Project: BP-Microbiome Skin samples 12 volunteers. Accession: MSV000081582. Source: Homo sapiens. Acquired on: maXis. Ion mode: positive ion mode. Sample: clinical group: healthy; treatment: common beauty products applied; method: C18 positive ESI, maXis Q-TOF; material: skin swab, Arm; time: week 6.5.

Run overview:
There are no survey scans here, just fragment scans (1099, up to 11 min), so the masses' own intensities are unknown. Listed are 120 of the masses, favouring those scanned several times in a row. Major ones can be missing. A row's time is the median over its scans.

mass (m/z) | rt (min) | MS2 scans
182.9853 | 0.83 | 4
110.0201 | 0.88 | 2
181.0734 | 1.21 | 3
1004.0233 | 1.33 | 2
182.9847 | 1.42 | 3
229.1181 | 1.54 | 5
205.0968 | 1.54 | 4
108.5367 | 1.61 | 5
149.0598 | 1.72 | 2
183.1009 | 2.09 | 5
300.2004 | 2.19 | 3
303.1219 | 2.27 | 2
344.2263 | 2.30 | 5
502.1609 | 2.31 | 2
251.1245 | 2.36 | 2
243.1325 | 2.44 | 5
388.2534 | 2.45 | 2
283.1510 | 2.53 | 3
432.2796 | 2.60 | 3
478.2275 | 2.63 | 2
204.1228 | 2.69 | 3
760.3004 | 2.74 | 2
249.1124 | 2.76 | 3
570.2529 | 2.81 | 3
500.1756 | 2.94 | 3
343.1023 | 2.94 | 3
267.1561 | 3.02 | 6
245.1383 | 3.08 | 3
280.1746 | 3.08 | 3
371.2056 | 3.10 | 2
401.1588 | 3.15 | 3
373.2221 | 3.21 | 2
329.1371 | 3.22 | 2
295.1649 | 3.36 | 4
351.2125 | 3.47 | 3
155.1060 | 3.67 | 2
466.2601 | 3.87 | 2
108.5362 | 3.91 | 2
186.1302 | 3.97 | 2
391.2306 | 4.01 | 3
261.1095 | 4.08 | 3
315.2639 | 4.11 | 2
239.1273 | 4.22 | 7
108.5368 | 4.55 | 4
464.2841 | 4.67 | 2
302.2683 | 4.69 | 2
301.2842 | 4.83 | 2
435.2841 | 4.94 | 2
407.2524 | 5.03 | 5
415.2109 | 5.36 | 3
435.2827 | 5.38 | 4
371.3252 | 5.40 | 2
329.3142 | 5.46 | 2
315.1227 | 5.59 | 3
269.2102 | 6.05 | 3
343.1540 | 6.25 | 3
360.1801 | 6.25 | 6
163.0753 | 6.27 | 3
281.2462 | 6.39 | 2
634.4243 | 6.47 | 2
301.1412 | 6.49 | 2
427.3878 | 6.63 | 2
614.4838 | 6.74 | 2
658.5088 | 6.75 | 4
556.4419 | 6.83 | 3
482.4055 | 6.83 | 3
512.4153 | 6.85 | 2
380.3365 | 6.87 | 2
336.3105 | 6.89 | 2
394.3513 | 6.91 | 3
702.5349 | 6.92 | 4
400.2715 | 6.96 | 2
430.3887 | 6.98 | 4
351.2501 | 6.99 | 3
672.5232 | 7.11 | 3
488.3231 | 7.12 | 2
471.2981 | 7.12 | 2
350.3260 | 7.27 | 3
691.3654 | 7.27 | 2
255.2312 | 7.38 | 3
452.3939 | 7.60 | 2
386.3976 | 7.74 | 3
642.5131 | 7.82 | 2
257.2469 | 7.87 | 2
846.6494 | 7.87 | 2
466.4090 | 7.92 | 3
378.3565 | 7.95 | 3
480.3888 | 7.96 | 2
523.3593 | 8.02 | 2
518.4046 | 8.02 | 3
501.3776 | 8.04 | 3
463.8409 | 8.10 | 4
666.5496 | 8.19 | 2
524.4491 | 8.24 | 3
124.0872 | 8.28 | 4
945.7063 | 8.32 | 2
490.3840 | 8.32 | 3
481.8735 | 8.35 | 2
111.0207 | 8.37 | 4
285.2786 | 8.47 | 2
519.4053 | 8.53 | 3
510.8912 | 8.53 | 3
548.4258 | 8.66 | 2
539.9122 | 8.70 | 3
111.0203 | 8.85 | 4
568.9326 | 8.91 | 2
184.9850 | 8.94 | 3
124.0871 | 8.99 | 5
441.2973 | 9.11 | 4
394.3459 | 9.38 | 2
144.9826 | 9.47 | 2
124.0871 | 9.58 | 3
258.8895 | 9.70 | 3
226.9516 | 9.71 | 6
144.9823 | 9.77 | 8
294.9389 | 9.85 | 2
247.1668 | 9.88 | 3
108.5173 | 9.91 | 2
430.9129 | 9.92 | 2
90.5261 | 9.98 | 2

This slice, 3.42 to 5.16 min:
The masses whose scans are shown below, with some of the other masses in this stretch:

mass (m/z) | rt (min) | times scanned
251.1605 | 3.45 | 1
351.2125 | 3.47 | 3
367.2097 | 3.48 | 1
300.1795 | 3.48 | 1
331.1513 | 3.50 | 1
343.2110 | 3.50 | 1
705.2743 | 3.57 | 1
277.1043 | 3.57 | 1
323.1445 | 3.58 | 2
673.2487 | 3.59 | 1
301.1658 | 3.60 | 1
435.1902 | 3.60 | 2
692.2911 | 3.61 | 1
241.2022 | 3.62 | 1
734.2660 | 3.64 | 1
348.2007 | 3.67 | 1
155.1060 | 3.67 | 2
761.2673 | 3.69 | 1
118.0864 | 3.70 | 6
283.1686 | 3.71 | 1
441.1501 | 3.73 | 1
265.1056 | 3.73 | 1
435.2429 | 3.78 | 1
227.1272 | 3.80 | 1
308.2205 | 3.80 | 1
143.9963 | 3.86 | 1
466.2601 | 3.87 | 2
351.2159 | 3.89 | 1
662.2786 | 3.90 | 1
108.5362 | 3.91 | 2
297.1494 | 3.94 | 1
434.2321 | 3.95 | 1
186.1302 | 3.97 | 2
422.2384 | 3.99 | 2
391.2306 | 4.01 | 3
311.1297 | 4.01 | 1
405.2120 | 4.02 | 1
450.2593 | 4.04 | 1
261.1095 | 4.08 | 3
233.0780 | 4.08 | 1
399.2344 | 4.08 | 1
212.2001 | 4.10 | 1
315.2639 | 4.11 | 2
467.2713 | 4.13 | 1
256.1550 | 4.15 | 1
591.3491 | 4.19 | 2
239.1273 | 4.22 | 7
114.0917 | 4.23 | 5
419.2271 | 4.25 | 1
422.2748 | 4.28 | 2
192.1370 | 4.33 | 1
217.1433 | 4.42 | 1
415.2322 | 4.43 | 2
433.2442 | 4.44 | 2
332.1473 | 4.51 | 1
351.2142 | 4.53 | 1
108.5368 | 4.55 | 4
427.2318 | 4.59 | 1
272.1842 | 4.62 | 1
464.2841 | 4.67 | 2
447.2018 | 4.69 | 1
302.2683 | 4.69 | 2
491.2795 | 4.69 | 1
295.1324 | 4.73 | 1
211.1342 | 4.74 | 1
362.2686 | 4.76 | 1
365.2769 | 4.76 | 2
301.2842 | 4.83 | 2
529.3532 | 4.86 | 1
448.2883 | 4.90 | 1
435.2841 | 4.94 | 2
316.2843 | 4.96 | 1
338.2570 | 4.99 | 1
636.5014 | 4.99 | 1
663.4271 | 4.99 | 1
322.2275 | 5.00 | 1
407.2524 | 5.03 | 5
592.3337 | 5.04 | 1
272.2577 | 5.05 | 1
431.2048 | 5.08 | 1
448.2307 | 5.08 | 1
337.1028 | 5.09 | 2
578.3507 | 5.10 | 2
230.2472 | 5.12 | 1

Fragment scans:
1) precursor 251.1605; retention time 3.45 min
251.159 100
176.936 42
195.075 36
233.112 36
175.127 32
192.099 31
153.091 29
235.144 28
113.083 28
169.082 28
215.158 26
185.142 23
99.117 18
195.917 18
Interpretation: Best ion formula, uncertain: C10H23N2O5+. Another ion of the same compound would help confirm this.

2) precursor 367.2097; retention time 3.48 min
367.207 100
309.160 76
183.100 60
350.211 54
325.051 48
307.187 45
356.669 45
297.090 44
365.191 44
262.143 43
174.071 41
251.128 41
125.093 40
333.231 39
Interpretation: Best ion formula, uncertain: C16H27N6O4+. This scan alone may not settle the call. Some main peaks are unassigned, so the spectrum may be mixed.

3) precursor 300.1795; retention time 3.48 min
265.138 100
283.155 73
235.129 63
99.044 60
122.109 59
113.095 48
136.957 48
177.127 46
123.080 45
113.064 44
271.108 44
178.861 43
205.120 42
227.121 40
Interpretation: Best ion formula, uncertain: C15H26NO5+. Some main peaks are unassigned, so the spectrum may be mixed.

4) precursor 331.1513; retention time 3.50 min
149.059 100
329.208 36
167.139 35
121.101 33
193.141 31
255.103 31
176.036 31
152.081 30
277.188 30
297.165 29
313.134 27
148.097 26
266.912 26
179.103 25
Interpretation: Ion formula C19H23O5+; adduct and structure open. This scan alone may not settle the call. Some main peaks are unassigned, so the spectrum may be mixed.

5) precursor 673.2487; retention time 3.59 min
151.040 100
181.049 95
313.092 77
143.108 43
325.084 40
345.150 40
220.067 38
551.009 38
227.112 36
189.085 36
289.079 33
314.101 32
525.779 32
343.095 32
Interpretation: Best ion formula, uncertain: C32H42NaO14+. This scan alone may not settle the call. Estimated probability 0.80.
Peak formulas, by exact mass: 181.049: C9H9O4+; 227.112: C8H19O7+; 289.079: C8H17O11+; 313.092: C14H17O8+

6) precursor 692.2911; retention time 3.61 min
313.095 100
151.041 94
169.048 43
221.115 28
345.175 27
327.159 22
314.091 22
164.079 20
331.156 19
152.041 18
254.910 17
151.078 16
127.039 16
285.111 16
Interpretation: Best ion formula, uncertain: C34H46NO14+. Estimated probability 0.81.
Peak formulas, by exact mass: 127.039: C6H7O3+; 221.115: C13H17O3+; 285.111: C17H17O4+; 327.159: C20H23O4+; 345.175: C13H29O10+

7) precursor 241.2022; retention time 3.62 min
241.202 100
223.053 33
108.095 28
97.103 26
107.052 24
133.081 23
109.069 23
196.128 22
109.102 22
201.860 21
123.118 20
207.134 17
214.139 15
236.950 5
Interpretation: No annotation.

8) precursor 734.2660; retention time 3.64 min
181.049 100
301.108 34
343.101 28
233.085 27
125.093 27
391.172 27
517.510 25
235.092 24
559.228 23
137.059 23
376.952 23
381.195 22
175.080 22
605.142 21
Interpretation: Best ion formula, uncertain: C35H44NO16+. Estimated probability 0.79.
Peak formulas, by exact mass: 137.059: C8H9O2+; 181.049: C9H9O4+; 301.108: C17H17O5+; 343.101: C15H19O9+

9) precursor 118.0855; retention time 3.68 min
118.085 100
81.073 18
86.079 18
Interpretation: Best ion formula, uncertain: C5H12NO2+. This scan alone may not settle the call.

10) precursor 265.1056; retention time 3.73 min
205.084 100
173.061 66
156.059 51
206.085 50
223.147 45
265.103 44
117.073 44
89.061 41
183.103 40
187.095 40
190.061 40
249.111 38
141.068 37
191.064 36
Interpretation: Best ion formula, uncertain: C14H17O5+. This scan alone may not settle the call.

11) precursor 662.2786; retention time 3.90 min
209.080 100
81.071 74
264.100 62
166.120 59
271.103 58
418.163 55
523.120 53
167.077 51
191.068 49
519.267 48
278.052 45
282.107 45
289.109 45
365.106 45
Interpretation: Small ions: 81.071 C6H9+.

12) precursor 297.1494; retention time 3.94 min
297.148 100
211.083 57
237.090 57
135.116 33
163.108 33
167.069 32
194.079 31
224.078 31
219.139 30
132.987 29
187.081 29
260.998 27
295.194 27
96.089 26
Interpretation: Ion formula C19H21O3+; adduct and structure open. This scan alone may not settle the call. Some main peaks are unassigned, so the spectrum may be mixed.

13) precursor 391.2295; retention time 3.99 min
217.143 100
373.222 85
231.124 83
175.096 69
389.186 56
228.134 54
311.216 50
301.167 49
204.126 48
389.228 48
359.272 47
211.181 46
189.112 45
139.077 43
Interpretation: Best ion formula, uncertain: C20H33F2O5+. This scan alone may not settle the call.

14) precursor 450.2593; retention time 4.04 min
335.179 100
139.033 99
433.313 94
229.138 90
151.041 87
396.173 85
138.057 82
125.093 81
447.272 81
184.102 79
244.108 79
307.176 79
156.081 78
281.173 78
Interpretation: Small ions: 156.081 C11H10N+.

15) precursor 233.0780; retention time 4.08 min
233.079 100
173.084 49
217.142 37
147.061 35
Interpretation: Best ion formula, uncertain: C11H14NaO4+. This scan alone may not settle the call.

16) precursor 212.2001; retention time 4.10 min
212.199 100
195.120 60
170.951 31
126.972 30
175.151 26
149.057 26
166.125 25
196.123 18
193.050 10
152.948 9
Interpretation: Best ion formula, uncertain: C13H26NO+. This scan alone may not settle the call. Some main peaks are unassigned, so the spectrum may be mixed.

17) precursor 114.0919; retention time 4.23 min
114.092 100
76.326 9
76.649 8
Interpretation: Best ion formula, uncertain: C6H12NO+. This scan alone may not settle the call.

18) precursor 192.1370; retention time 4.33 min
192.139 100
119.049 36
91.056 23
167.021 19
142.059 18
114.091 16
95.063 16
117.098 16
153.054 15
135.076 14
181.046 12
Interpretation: Ion formula C12H18NO+; adduct and structure open. This scan alone may not settle the call.

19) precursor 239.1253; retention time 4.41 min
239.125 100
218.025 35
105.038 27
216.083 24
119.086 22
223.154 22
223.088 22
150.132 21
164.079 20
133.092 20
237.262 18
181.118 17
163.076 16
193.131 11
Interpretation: Ion formula C11H20NaO4+; adduct and structure open. Another ion of the same compound would help confirm this.

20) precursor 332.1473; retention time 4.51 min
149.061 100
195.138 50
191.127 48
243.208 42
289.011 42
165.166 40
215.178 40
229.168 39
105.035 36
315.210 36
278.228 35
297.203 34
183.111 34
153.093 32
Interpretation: Best ion formula, uncertain: C18H22NO5+. This scan alone may not settle the call. Some main peaks are unassigned, so the spectrum may be mixed.

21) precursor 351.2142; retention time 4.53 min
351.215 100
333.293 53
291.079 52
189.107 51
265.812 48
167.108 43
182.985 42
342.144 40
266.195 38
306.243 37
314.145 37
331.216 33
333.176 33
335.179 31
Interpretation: Best ion formula, uncertain: C18H32NaO5+. Another ion of the same compound would help confirm this. Some main peaks are unassigned, so the spectrum may be mixed.

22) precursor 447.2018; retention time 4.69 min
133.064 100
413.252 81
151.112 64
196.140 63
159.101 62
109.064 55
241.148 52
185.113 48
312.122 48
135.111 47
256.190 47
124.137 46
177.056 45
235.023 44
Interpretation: Best ion formula, uncertain: C24H31O8+. Some main peaks are unassigned, so the spectrum may be mixed.

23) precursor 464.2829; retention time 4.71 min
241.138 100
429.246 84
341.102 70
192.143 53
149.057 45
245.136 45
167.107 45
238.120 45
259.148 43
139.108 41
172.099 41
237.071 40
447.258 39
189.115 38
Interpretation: Losses from the precursor: NH3 to 447.258, H2O + NH3 to 429.246.

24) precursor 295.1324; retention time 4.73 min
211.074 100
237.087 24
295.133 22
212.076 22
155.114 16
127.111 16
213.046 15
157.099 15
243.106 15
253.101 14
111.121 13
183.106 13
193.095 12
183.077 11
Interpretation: Best ion formula, uncertain: C19H19O3+. Another ion of the same compound would help confirm this. Some main peaks are unassigned, so the spectrum may be mixed.

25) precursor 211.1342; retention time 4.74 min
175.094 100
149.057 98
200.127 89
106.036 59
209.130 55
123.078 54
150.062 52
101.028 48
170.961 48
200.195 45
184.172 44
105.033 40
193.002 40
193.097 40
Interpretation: Best ion formula, uncertain: C12H19O3+. The call may need more than this one scan. Some main peaks are unassigned, so the spectrum may be mixed.

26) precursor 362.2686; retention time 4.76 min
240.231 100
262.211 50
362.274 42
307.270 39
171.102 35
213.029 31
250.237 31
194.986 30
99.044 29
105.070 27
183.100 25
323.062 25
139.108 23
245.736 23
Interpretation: Best ion formula, uncertain: C22H36NO3+.

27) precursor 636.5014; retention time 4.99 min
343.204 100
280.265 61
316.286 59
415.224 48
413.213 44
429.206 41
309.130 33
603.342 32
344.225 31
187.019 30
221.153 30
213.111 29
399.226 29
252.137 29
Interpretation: Formula candidates: C41H66NO4+, score 0.19.

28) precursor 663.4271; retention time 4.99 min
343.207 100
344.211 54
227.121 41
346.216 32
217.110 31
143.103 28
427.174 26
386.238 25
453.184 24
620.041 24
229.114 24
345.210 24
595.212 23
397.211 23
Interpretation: Ion formula C32H64NaO12+; adduct and structure open. Another ion of the same compound would help confirm this. Some main peaks are unassigned, so the spectrum may be mixed.

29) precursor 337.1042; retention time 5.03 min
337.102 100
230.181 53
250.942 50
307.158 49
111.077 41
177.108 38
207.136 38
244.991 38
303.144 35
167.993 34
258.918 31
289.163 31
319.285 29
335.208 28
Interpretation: Best ion formula, uncertain: C18H18NaO5+. Another ion of the same compound would help confirm this. Some main peaks are unassigned, so the spectrum may be mixed.

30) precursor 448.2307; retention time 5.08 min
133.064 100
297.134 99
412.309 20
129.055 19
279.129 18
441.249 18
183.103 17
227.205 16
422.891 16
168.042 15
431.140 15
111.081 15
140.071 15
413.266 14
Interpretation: Small ions: 111.081 C7H11O+. Formula candidates: C19H34N3O9+, score 0.13.

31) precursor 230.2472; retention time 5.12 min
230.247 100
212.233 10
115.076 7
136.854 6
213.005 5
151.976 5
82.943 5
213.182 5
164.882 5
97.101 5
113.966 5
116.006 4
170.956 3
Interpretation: Best ion formula, uncertain: C14H32NO+. This scan alone may not settle the call.

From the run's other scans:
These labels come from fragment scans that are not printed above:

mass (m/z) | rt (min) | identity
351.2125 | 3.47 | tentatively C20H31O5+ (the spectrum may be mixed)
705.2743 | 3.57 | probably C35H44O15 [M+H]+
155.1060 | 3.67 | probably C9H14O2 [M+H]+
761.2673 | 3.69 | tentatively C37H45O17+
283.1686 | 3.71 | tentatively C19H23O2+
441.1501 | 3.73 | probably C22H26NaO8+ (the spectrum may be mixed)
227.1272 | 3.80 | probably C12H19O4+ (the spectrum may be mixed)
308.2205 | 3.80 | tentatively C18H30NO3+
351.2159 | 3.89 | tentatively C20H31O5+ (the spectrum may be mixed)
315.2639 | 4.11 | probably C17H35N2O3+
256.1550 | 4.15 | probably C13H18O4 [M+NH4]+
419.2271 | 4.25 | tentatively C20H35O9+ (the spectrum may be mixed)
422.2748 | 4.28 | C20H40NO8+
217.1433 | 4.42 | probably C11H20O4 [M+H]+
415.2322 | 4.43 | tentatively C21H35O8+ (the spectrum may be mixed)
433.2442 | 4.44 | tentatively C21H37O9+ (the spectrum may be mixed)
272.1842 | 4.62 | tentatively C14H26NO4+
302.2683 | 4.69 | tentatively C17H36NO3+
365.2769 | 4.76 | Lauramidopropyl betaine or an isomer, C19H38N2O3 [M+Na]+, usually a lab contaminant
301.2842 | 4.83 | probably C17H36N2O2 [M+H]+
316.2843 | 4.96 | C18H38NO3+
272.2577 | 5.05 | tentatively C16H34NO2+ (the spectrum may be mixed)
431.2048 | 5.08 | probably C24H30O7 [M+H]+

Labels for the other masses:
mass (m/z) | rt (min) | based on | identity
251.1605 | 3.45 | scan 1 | tentatively C10H23N2O5+
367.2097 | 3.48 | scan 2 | tentatively C16H27N6O4+ (the spectrum may be mixed)
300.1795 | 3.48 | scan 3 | tentatively C15H26NO5+ (the spectrum may be mixed)
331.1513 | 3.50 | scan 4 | probably C19H23O5+ (the spectrum may be mixed)
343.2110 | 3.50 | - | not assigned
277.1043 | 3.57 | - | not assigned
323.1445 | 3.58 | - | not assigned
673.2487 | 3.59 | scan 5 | tentatively C32H42NaO14+
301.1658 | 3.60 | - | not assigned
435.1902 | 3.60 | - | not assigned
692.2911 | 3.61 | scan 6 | tentatively C34H46NO14+
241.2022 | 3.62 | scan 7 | not assigned
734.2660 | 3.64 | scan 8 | tentatively C35H44NO16+
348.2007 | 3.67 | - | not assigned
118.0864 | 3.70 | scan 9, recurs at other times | tentatively C5H12NO2+ (perhaps background, or a peak's tail)
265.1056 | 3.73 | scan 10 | tentatively C14H17O5+
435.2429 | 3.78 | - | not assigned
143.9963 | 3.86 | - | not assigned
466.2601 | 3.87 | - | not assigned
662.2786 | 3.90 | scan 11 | not assigned
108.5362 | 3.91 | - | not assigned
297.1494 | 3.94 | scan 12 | probably C19H21O3+ (the spectrum may be mixed)
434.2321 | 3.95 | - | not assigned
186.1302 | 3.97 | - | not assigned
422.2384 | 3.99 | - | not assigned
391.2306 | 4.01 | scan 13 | tentatively C20H33F2O5+
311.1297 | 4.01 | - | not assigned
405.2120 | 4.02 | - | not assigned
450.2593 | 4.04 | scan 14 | not assigned
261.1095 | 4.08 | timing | probably [M+Na]+ of the molecule that gives 256.1550 (C13H18O4)
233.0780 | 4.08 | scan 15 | tentatively C11H14NaO4+
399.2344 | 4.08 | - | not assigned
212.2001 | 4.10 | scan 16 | tentatively C13H26NO+ (the spectrum may be mixed)
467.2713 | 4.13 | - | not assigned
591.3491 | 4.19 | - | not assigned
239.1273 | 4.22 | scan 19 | probably C11H20NaO4+
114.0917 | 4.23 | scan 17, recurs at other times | tentatively C6H12NO+ (perhaps background, or a peak's tail)
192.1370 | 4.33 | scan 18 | probably C12H18NO+
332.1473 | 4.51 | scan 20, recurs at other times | tentatively C18H22NO5+ (the spectrum may be mixed) (perhaps background, or a peak's tail)
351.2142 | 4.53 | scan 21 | tentatively C18H32NaO5+ (the spectrum may be mixed)
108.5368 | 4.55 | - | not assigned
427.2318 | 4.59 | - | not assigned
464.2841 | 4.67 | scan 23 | not assigned
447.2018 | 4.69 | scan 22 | tentatively C24H31O8+ (the spectrum may be mixed)
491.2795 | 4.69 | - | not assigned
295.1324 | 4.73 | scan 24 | tentatively C19H19O3+ (the spectrum may be mixed)
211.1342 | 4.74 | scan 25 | tentatively C12H19O3+ (the spectrum may be mixed)
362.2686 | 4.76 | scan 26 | tentatively C22H36NO3+
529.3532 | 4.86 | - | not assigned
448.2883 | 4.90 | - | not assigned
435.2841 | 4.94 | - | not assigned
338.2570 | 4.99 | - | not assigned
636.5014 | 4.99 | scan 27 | not assigned
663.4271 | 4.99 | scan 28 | probably C32H64NaO12+ (the spectrum may be mixed)
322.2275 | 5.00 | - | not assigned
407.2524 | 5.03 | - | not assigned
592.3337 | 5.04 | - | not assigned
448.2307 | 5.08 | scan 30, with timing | probably [M+NH4]+ of the molecule that gives 431.2048 (C24H30O7)
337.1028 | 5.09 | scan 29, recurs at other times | tentatively C18H18NaO5+ (the spectrum may be mixed) (perhaps background, or a peak's tail)
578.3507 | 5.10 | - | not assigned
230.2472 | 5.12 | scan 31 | tentatively C14H32NO+

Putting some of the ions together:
- At 4.15 min, 2 masses probably come from one molecule, C13H18O4: 256.1550 [M+NH4]+ and 261.1095 [M+Na]+.
- At 5.08 min, 2 masses probably come from one molecule, C24H30O7: 431.2048 [M+H]+ and 448.2307 [M+NH4]+.